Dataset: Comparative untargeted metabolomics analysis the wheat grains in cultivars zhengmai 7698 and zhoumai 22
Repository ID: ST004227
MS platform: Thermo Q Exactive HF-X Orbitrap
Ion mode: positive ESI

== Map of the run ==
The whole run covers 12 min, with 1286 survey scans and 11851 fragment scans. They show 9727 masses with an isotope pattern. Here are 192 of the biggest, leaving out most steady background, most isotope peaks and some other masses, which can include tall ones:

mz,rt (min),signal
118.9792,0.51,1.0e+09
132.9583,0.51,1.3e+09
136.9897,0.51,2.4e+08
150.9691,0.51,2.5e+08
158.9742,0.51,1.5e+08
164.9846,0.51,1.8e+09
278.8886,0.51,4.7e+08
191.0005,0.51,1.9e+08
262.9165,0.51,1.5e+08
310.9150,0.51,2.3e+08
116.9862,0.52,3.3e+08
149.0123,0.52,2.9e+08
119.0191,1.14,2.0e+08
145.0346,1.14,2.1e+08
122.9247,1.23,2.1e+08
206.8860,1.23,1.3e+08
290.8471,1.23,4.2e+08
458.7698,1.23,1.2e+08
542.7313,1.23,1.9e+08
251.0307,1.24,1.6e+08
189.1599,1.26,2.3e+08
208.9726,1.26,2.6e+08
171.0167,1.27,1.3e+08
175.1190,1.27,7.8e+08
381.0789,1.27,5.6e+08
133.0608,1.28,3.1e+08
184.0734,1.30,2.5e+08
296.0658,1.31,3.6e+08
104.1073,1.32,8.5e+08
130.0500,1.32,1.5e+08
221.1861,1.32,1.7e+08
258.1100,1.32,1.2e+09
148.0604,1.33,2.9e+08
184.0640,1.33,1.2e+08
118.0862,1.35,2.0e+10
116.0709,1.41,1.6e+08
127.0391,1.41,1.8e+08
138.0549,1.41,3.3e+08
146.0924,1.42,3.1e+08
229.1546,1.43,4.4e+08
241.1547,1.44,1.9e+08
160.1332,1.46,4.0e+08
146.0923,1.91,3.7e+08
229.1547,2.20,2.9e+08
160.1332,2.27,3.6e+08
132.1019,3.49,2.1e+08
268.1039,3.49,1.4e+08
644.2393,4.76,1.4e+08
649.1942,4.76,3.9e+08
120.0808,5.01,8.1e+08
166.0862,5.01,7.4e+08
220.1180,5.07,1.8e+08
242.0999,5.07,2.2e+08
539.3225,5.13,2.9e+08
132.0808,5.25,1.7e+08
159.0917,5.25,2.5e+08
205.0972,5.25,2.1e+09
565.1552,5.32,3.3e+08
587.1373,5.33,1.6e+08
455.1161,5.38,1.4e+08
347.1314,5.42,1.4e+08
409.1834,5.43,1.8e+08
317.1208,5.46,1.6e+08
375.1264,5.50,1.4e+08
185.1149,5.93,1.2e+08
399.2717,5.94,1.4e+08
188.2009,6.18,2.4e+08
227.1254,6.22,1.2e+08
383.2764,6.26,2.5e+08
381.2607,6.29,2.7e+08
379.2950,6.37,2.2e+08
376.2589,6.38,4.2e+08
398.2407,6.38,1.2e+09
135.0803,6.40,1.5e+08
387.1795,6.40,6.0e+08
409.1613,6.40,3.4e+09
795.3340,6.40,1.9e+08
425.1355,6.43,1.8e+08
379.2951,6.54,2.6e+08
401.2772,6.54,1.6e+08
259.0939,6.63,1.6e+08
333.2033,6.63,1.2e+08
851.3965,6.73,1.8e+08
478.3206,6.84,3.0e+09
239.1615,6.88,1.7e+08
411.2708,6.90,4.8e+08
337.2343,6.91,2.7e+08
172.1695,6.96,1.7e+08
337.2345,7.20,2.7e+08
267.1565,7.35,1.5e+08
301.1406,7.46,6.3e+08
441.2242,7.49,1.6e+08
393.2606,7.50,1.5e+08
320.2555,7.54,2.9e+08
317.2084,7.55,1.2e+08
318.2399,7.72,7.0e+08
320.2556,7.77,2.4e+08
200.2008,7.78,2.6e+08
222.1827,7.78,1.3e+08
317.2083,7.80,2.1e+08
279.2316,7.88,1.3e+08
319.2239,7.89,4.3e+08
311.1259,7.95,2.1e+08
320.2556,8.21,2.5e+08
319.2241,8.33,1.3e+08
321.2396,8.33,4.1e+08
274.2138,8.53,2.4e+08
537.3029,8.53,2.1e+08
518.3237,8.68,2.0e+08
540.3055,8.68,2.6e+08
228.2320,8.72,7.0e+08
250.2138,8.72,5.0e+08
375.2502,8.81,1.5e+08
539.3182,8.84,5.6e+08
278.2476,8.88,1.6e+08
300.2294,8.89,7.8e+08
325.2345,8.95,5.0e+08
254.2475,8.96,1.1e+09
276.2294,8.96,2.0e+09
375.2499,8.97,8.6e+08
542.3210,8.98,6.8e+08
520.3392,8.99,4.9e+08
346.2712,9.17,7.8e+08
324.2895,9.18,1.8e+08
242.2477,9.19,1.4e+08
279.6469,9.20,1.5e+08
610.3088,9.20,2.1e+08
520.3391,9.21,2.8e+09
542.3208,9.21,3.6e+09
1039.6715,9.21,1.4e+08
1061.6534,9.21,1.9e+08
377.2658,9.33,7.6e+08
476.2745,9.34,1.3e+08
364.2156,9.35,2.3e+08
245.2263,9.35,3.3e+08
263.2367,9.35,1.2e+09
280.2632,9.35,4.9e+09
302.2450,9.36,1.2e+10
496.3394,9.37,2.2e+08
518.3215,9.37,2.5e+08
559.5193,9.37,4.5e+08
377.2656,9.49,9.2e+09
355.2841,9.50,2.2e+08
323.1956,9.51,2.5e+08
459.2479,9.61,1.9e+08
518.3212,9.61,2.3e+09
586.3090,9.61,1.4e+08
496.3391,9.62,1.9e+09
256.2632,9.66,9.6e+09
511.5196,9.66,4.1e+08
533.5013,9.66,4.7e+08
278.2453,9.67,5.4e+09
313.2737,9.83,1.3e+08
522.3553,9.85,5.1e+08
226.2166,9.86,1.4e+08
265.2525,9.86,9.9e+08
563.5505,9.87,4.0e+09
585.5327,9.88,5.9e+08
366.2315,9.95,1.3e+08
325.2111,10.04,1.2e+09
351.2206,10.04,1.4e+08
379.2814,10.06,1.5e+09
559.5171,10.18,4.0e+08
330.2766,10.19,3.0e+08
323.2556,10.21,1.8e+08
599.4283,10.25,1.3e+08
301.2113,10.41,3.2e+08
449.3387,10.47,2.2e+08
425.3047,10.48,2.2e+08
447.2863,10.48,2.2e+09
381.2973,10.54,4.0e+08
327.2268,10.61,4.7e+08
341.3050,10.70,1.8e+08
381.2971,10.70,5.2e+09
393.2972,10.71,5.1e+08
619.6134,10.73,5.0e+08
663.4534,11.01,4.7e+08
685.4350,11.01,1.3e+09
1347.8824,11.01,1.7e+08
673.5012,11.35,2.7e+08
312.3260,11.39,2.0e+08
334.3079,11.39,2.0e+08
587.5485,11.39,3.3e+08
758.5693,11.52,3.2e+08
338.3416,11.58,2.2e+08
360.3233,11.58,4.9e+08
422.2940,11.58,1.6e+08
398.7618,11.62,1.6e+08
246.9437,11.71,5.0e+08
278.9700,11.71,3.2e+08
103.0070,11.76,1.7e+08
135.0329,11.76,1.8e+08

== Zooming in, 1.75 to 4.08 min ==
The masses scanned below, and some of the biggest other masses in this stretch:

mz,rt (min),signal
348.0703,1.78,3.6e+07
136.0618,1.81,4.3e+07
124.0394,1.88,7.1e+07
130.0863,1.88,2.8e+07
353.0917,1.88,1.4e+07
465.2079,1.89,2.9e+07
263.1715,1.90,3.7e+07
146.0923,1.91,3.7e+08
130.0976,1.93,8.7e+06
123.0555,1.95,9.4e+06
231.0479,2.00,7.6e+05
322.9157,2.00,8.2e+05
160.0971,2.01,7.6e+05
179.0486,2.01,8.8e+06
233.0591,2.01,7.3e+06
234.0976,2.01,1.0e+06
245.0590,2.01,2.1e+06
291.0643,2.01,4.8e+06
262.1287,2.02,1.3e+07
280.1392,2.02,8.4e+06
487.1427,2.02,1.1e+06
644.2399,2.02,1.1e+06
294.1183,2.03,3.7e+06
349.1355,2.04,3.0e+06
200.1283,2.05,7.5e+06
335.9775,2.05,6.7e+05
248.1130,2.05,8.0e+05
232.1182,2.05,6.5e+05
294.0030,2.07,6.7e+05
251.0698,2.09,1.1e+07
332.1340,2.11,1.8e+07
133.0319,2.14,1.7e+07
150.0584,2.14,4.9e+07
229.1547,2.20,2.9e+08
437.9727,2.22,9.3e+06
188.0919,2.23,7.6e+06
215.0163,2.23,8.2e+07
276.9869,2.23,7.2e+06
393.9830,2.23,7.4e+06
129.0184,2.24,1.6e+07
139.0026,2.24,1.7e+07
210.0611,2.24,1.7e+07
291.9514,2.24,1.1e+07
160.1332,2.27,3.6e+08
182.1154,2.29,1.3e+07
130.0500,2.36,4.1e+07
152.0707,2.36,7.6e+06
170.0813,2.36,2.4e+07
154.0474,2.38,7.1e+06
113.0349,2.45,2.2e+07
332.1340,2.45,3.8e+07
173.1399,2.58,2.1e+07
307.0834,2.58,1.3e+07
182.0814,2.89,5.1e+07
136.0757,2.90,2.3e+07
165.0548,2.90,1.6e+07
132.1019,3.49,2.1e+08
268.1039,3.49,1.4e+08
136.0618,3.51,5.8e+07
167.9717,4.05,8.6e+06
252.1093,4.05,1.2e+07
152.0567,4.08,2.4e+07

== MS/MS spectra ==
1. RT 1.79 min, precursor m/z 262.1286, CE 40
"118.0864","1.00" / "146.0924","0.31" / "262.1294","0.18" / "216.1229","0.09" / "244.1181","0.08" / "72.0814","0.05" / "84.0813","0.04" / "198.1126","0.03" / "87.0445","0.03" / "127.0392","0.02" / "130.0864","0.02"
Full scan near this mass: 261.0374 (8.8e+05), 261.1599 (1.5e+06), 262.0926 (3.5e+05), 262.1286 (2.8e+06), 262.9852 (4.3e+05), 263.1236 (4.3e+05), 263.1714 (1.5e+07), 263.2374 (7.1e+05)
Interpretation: Composition C11H20NO6+; not identified further.
Peak assignments:
- 72.0814: C4H10N+
- 84.0813: C5H10N+
- 118.0864: C5H12NO2+
- 216.1229: C10H18NO4+
- 244.1181: C11H18NO5+
- 262.1294: precursor
Possible structures for C11H21NO7 [M+H-H2O]+ (probability):
- 0.07 CC(C)C(NCC(=O)C(O)C(O)C(O)CO)C(=O)O
- 0.06 Fructosyl valine, CC(C)C(NC1(CO)OC(CO)C(O)C1O)C(=O)O
- 0.05 N-(1-Deoxy-1-fructosyl)valine, CC(C)C(NCC1(O)OC(CO)C(O)C1O)C(=O)O
- 0.82 not listed

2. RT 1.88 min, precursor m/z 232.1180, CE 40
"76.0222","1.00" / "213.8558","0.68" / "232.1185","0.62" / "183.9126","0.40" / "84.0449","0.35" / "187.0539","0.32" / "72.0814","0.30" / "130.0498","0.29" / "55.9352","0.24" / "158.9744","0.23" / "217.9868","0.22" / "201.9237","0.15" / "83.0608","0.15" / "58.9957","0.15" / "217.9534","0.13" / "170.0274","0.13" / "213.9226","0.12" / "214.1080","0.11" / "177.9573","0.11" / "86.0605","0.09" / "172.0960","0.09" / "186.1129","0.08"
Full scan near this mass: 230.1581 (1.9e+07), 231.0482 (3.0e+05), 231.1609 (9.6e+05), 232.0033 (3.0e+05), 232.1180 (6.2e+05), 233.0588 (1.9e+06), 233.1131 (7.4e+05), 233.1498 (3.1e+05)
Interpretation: Ion formula probably C10H18NO5+. This spectrum alone may not be enough to confirm it. Some main peaks are unassigned, so the spectrum may be mixed. The spectrum may be mixed.

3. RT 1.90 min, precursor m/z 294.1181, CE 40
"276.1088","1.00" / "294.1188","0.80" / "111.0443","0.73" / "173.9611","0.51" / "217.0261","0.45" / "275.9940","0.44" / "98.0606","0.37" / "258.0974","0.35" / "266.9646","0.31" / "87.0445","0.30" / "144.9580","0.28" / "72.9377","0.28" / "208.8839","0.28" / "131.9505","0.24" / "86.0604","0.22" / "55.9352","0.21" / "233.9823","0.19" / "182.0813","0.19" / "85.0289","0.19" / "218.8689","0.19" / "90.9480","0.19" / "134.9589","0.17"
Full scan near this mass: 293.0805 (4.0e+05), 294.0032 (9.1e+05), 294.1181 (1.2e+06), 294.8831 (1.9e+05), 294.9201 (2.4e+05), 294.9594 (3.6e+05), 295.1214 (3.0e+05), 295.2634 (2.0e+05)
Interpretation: C11H20NO8+; most likely C11H19NO8 as [M+H]+. No structure assigned. Some main peaks are unassigned, so the spectrum may be mixed.

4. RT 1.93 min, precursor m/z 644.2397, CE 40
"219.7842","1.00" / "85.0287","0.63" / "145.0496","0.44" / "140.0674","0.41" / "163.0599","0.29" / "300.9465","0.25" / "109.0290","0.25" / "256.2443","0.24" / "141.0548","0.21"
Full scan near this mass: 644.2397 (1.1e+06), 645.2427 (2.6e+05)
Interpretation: C25H42NO18+; most likely C25H38O18 as [M+NH4]+. No structure assigned. Some main peaks are unassigned, so the spectrum may be mixed.

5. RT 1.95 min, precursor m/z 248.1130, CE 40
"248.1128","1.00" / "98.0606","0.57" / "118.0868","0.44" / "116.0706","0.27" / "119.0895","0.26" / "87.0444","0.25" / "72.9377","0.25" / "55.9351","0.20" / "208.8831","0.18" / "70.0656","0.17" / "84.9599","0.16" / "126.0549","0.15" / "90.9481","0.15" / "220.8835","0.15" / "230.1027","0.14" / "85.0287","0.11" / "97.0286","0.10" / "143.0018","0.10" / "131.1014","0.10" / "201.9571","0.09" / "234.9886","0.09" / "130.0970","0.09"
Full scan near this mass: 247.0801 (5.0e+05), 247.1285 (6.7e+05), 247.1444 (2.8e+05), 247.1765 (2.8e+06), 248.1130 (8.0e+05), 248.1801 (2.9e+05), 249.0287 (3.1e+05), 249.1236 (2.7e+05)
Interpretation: Ion formula probably C10H18NO6+. The spectrum may be mixed.

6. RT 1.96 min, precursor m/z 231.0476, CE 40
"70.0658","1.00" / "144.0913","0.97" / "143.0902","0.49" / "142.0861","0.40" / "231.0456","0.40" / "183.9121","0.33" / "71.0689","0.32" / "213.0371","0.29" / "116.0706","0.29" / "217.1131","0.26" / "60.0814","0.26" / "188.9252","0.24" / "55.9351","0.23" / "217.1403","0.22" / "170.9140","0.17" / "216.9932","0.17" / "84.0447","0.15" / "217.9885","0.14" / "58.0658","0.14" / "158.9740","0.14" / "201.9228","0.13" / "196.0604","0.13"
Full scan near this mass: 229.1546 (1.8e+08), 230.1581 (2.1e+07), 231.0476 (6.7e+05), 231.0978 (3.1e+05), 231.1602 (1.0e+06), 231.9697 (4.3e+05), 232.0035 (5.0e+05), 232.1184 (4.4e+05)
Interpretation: Small ions: 84.0447 C4H6NO+. Formula: undetermined. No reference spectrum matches. The spectrum may be mixed.

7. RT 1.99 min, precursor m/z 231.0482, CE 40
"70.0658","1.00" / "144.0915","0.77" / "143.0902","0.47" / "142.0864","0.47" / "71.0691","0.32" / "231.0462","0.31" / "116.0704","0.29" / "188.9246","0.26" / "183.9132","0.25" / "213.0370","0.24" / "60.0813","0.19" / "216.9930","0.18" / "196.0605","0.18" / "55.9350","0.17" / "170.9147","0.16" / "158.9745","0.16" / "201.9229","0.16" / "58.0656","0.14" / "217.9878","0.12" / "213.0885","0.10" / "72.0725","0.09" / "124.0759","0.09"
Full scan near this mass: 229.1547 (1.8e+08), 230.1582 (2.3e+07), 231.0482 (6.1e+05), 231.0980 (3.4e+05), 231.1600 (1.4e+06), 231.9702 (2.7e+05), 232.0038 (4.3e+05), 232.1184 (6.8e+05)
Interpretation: Formula: undetermined. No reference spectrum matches. The spectrum may be mixed.

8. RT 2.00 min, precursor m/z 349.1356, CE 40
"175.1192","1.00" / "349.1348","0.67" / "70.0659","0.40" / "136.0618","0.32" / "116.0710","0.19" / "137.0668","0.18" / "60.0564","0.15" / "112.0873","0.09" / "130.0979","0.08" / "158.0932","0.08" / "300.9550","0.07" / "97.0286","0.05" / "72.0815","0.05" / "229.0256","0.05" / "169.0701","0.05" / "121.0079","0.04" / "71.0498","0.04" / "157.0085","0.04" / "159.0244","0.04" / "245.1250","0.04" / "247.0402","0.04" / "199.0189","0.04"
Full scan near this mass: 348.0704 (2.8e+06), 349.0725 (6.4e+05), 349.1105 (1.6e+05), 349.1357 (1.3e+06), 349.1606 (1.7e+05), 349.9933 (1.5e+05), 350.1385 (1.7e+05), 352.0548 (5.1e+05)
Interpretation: C12H21N4O8+; most likely C12H20N4O8 as [M+H]+. No structure assigned. Likely class: Carboxylic acids and derivatives.
Peak assignments:
- 70.0659: C4H8N+
- 71.0498: C4H7O+
- 72.0815: C4H10N+
- 97.0286: C5H5O2+
- 112.0873: C5H10N3+
- 116.0710: C5H10NO2+
- 130.0979: C5H12N3O+
- 158.0932: C6H12N3O2+
- 175.1192: C6H15N4O2+
- 349.1348: precursor

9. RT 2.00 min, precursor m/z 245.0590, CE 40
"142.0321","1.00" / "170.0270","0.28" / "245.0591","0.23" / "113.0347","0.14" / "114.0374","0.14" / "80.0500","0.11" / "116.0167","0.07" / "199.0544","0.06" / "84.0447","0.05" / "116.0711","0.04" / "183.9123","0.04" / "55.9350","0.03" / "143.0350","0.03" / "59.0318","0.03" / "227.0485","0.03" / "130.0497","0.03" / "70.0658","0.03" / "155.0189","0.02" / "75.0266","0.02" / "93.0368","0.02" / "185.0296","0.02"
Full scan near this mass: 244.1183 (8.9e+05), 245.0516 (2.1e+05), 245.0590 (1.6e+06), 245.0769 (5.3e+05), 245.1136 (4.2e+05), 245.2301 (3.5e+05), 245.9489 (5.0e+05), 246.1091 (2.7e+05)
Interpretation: Ion formula probably C9H13N2O4S+. Likely class: Carboxylic acids and derivatives. Possibly formed in the source. The spectrum may be mixed.
Peak assignments:
- 80.0500: C5H6N+
- 84.0447: C4H6NO+
- 113.0347: C4H5N2O2+
- 114.0374: C5H8NS+
- 116.0167: C4H6NOS+
- 116.0711: C5H10NO2+
- 142.0321: C6H8NOS+
- 170.0270: C7H8NO2S+
- 199.0544: C8H11N2O2S+
- 245.0591: precursor

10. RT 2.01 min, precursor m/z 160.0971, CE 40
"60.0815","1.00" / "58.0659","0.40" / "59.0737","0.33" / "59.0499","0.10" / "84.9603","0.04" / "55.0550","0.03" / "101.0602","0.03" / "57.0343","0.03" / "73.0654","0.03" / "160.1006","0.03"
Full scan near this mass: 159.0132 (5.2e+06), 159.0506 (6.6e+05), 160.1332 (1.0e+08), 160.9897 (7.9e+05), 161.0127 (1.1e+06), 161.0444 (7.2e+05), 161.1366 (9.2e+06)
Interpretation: Composition C7H14NO3+; not identified further.
Peak assignments:
- 58.0659: C3H8N+
- 59.0499: C3H7O+
- 60.0815: C3H10N+
Possible structures (probability):
- 0.06 C[N+](C)(C)C(C=O)CC(=O)O as [M]+ (in silico)
- 0.05 C[N+](C)(C)C(CC=O)C(=O)O as [M]+ (in silico)
- 0.04 C[N+](C)(C)CCC(=O)C(=O)O as [M]+ (in silico)
- 0.03 3-Dehydrocarnitine, C[N+](C)(C)CC(=O)CC(=O)[O-] as [M+H]+
- 0.82 not listed

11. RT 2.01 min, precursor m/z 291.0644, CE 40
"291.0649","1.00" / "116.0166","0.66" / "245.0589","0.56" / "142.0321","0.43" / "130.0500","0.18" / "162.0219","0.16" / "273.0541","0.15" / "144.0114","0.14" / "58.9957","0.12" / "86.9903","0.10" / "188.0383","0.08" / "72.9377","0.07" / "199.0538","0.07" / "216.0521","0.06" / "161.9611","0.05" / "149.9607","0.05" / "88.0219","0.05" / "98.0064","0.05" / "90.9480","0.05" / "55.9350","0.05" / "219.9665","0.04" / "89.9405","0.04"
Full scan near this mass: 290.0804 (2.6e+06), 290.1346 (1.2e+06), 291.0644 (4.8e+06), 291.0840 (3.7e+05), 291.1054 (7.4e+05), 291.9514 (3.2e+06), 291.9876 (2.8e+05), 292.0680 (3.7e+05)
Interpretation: Ion formula probably C10H15N2O6S+.
Peak assignments:
- 58.9957: C2H3S+
- 86.9903: C3H3OS+
- 88.0219: C3H6NS+
- 98.0064: C4H4NS+
- 116.0166: C4H6NOS+
- 130.0500: C5H8NO3+
- 142.0321: C6H8NOS+
- 144.0114: C5H6NO2S+
- 162.0219: C5H8NO3S+
- 188.0383: C7H10NO3S+
- 199.0538: C8H11N2O2S+
- 245.0589: C9H13N2O4S+
- 273.0541: C10H13N2O5S+
- 291.0649: precursor
Possible structures for C10H16N2O7S [M+H-H2O]+ (probability):
- 0.18 O=C(O)CCC(NC(CS)C(=O)NCC(=O)O)C(=O)O (in silico)
- 0.82 not listed

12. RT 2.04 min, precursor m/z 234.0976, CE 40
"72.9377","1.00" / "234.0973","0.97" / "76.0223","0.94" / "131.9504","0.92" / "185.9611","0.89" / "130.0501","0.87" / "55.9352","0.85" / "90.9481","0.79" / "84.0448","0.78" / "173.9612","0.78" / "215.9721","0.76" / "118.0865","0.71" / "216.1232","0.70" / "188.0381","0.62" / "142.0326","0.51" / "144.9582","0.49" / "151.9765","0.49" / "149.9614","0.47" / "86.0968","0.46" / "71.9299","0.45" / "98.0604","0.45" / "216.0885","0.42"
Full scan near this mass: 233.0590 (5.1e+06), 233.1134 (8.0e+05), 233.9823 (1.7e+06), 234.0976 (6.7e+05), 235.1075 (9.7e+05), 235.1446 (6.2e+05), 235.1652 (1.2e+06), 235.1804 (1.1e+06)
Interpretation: Neutral losses: H2O to 216.0885. Small ions: 130.0501 C5H8NO3+, 118.0865 C5H12NO2+, 98.0604 C5H8NO+, 86.0968 C5H12N+, 84.0448 C4H6NO+. Formula: undetermined. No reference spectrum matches. The spectrum may be mixed.

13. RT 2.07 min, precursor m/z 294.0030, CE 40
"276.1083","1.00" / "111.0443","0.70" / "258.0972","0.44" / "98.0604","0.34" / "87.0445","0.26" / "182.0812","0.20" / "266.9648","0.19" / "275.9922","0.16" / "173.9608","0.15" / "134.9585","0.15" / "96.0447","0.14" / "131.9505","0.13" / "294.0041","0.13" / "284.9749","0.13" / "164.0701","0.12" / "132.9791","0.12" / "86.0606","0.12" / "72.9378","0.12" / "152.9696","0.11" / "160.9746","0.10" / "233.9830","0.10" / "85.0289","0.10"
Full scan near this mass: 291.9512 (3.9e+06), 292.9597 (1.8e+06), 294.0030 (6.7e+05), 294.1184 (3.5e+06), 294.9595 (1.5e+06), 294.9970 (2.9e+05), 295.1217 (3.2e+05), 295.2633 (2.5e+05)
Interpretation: Small ions: 111.0443 C6H7O2+, 98.0604 C5H8NO+, 96.0447 C5H6NO+, 87.0445 C4H7O2+, 86.0606 C4H8NO+, 85.0289 C4H5O2+. Formula: undetermined. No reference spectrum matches. The spectrum may be mixed.

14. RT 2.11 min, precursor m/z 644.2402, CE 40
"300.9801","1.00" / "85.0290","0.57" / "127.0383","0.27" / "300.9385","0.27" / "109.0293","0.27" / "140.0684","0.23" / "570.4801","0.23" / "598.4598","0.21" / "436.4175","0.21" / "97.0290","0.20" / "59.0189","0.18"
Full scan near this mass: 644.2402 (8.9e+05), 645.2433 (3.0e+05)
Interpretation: Ion formula probably C25H42NO18+.

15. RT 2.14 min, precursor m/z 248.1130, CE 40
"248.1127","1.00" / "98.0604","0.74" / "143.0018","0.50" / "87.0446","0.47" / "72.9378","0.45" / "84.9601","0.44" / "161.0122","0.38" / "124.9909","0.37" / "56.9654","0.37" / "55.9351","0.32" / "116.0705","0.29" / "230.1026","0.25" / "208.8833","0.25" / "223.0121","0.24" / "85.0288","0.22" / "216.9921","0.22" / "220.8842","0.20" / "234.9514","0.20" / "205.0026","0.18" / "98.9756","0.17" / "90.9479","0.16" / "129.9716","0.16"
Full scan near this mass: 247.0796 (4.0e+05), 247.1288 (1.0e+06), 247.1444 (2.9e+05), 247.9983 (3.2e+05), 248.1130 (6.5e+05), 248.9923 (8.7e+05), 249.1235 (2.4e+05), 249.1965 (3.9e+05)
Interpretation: Ion formula probably C10H18NO6+. Some main peaks are unassigned, so the spectrum may be mixed. The spectrum may be mixed.

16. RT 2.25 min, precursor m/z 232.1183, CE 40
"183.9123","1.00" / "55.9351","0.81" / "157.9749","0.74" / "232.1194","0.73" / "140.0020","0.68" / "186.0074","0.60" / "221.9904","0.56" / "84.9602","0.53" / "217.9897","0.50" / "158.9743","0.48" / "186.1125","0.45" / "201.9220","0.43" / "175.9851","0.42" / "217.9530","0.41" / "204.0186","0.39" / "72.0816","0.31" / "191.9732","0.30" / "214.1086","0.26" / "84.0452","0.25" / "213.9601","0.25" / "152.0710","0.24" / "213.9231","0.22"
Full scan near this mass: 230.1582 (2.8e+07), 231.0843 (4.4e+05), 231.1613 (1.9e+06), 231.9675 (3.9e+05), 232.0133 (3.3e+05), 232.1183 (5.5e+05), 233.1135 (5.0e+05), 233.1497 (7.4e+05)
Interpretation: Ion formula probably C10H18NO5+. This spectrum alone may not be enough to confirm it. Some main peaks are unassigned, so the spectrum may be mixed. The spectrum may be mixed.

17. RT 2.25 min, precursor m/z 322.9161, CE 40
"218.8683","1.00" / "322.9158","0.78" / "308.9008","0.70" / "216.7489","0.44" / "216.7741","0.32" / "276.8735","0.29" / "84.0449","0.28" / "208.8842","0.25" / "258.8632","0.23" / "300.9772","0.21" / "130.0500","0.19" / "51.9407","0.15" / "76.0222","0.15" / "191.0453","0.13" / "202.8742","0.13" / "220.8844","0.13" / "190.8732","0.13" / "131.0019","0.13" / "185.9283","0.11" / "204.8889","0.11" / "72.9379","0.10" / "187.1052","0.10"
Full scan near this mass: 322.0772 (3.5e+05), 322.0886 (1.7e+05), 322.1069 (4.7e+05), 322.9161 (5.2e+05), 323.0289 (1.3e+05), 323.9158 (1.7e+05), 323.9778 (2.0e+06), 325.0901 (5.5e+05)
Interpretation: Likely inorganic or metal-containing ion.

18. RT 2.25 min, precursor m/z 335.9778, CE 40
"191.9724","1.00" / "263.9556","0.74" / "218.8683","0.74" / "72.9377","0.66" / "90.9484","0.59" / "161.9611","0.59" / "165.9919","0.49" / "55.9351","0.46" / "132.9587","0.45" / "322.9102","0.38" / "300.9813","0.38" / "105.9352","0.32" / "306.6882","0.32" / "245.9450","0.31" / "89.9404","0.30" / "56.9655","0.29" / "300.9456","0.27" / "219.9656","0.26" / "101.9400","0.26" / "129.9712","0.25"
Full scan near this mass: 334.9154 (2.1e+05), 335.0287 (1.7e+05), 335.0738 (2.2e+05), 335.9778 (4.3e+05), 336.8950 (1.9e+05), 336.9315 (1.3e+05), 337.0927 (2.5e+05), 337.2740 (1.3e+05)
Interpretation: Likely inorganic or metal-containing ion.

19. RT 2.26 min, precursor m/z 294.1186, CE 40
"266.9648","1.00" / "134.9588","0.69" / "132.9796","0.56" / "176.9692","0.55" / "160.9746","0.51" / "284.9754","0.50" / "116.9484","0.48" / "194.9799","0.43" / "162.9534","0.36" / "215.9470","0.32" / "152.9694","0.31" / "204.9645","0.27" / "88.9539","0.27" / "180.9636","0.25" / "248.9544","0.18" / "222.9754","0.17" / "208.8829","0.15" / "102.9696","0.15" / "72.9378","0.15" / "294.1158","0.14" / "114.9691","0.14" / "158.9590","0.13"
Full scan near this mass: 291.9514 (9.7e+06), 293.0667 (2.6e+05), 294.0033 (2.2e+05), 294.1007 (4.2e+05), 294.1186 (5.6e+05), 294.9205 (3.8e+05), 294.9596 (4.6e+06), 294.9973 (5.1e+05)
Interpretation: Probably not a sample metabolite as such: calcium adduct ion, CaC6H23N4O5Na+. The spectrum may be mixed.

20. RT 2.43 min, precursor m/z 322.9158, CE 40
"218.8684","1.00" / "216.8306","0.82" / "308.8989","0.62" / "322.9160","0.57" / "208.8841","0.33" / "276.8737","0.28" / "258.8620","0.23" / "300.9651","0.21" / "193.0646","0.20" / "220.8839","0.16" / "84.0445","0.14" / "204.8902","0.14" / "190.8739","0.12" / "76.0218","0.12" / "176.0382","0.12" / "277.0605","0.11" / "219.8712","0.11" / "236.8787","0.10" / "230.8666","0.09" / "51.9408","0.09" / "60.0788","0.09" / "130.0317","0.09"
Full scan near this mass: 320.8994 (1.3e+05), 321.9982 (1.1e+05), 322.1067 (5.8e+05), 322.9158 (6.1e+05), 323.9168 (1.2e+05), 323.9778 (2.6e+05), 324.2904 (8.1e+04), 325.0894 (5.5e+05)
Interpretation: Likely inorganic or metal-containing ion.

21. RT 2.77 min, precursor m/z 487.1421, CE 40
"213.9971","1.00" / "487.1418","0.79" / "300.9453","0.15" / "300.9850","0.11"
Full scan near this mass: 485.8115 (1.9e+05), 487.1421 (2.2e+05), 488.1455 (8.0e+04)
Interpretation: Ion formula probably C19H28NaO13+. A better scan would help confirm this.

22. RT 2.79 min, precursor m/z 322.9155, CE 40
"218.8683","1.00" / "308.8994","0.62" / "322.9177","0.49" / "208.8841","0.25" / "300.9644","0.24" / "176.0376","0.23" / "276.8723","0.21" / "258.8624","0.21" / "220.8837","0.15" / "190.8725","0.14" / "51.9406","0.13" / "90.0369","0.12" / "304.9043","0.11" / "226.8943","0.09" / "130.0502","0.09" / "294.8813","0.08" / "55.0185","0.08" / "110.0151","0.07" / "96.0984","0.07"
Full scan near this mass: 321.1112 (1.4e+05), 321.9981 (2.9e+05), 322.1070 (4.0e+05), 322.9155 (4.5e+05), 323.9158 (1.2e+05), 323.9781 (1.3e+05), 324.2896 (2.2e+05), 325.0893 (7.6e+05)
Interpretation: Likely inorganic or metal-containing ion.

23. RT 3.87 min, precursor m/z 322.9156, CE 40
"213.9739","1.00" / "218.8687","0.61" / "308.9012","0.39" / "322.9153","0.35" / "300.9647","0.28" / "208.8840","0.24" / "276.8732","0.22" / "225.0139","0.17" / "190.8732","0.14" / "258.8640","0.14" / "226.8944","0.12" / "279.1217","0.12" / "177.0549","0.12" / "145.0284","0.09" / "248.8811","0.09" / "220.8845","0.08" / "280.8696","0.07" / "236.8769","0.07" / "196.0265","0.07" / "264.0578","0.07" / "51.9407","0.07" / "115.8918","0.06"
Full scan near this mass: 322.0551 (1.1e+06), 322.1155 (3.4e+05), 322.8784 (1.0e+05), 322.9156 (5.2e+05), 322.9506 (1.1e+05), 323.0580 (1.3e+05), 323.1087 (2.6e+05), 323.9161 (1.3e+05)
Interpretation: Likely inorganic or metal-containing ion. The spectrum may be mixed.

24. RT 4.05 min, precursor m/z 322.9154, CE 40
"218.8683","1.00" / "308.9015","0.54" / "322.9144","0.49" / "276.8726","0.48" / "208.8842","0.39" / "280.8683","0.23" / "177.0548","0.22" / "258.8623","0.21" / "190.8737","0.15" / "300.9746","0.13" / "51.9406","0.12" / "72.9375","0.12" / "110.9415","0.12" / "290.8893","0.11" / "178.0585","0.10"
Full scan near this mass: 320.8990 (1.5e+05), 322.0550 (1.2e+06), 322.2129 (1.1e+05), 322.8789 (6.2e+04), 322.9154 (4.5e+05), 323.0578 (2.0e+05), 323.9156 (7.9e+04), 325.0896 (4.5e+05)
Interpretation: Likely inorganic or metal-containing ion.

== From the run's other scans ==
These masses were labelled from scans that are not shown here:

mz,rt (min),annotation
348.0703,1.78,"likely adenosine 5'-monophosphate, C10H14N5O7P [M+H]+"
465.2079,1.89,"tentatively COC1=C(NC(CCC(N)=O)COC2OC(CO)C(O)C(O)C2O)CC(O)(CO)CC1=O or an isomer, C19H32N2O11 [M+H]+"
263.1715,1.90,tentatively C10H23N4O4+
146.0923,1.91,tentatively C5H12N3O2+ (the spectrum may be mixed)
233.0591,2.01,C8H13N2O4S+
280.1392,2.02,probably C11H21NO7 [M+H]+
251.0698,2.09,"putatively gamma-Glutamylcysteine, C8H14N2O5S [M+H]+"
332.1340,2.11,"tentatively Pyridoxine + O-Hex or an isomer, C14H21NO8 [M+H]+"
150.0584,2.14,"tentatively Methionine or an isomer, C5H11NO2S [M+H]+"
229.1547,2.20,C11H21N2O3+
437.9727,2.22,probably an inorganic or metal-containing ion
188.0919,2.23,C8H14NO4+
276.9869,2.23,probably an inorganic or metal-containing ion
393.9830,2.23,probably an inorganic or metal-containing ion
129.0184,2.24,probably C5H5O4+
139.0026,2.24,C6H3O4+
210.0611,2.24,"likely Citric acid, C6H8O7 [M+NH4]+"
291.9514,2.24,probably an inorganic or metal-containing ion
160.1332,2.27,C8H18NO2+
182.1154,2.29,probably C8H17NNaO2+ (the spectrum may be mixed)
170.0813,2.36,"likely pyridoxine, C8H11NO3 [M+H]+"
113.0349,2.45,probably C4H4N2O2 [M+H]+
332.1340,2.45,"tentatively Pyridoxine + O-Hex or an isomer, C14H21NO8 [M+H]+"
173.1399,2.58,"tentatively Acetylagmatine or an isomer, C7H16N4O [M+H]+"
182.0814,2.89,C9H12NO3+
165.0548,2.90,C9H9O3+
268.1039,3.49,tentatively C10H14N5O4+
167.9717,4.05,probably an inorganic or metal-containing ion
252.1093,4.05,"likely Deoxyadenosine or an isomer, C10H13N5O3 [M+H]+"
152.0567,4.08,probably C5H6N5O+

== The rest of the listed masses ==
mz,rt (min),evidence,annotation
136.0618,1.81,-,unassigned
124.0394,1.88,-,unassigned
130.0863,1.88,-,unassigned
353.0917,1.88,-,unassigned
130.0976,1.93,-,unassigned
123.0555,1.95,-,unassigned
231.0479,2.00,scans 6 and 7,unassigned
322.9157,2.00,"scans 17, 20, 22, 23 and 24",probably an inorganic or metal-containing ion
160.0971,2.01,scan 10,C7H14NO3+
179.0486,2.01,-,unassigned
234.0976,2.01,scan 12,unassigned
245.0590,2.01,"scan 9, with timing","C9H13N2O4S+, probably an in-source fragment of the molecule that gives 291.0643 (tentatively C10H15N2O6S+)"
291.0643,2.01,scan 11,tentatively C10H15N2O6S+
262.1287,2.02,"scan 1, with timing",probably [M+H-H2O]+ of the molecule that gives 280.1392 (C11H21NO7)
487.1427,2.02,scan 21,tentatively C19H28NaO13+
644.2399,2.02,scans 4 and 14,probably C25H38O18 [M+NH4]+ (the spectrum may be mixed)
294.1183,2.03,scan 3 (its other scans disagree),probably C11H19NO8 [M+H]+ (the spectrum may be mixed)
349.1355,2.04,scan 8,probably C12H20N4O8 [M+H]+
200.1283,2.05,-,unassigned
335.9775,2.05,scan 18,probably an inorganic or metal-containing ion
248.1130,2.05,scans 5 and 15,tentatively C10H18NO6+ (the spectrum may be mixed)
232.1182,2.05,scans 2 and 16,tentatively C10H18NO5+ (the spectrum may be mixed)
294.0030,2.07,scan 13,unassigned
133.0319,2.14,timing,probably [M+H-NH3]+ of the molecule that gives 150.0584 (tentatively Methionine or an isomer)
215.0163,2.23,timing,probably [M+Na]+ of the molecule that gives 210.0611 (likely Citric acid)
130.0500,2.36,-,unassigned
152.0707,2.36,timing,probably [M+H-H2O]+ of the molecule that gives 170.0813 (likely pyridoxine)
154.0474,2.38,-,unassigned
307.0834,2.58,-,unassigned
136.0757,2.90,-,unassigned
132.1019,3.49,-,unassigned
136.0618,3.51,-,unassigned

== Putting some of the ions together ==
- At 2.02 min, 2 masses probably come from one molecule, C11H21NO7: 280.1392 [M+H]+ and 262.1287 [M+H-H2O]+.
- At 2.14 min, 2 masses probably come from one molecule, tentatively Methionine or an isomer (C5H11NO2S): 150.0584 [M+H]+ and 133.0319 [M+H-NH3]+.
- At 2.24 min, 2 masses probably come from one molecule, likely Citric acid (C6H8O7): 210.0611 [M+NH4]+ and 215.0163 [M+Na]+.
- At 2.36 min, 2 masses probably come from one molecule, likely pyridoxine (C8H11NO3): 170.0813 [M+H]+ and 152.0707 [M+H-H2O]+.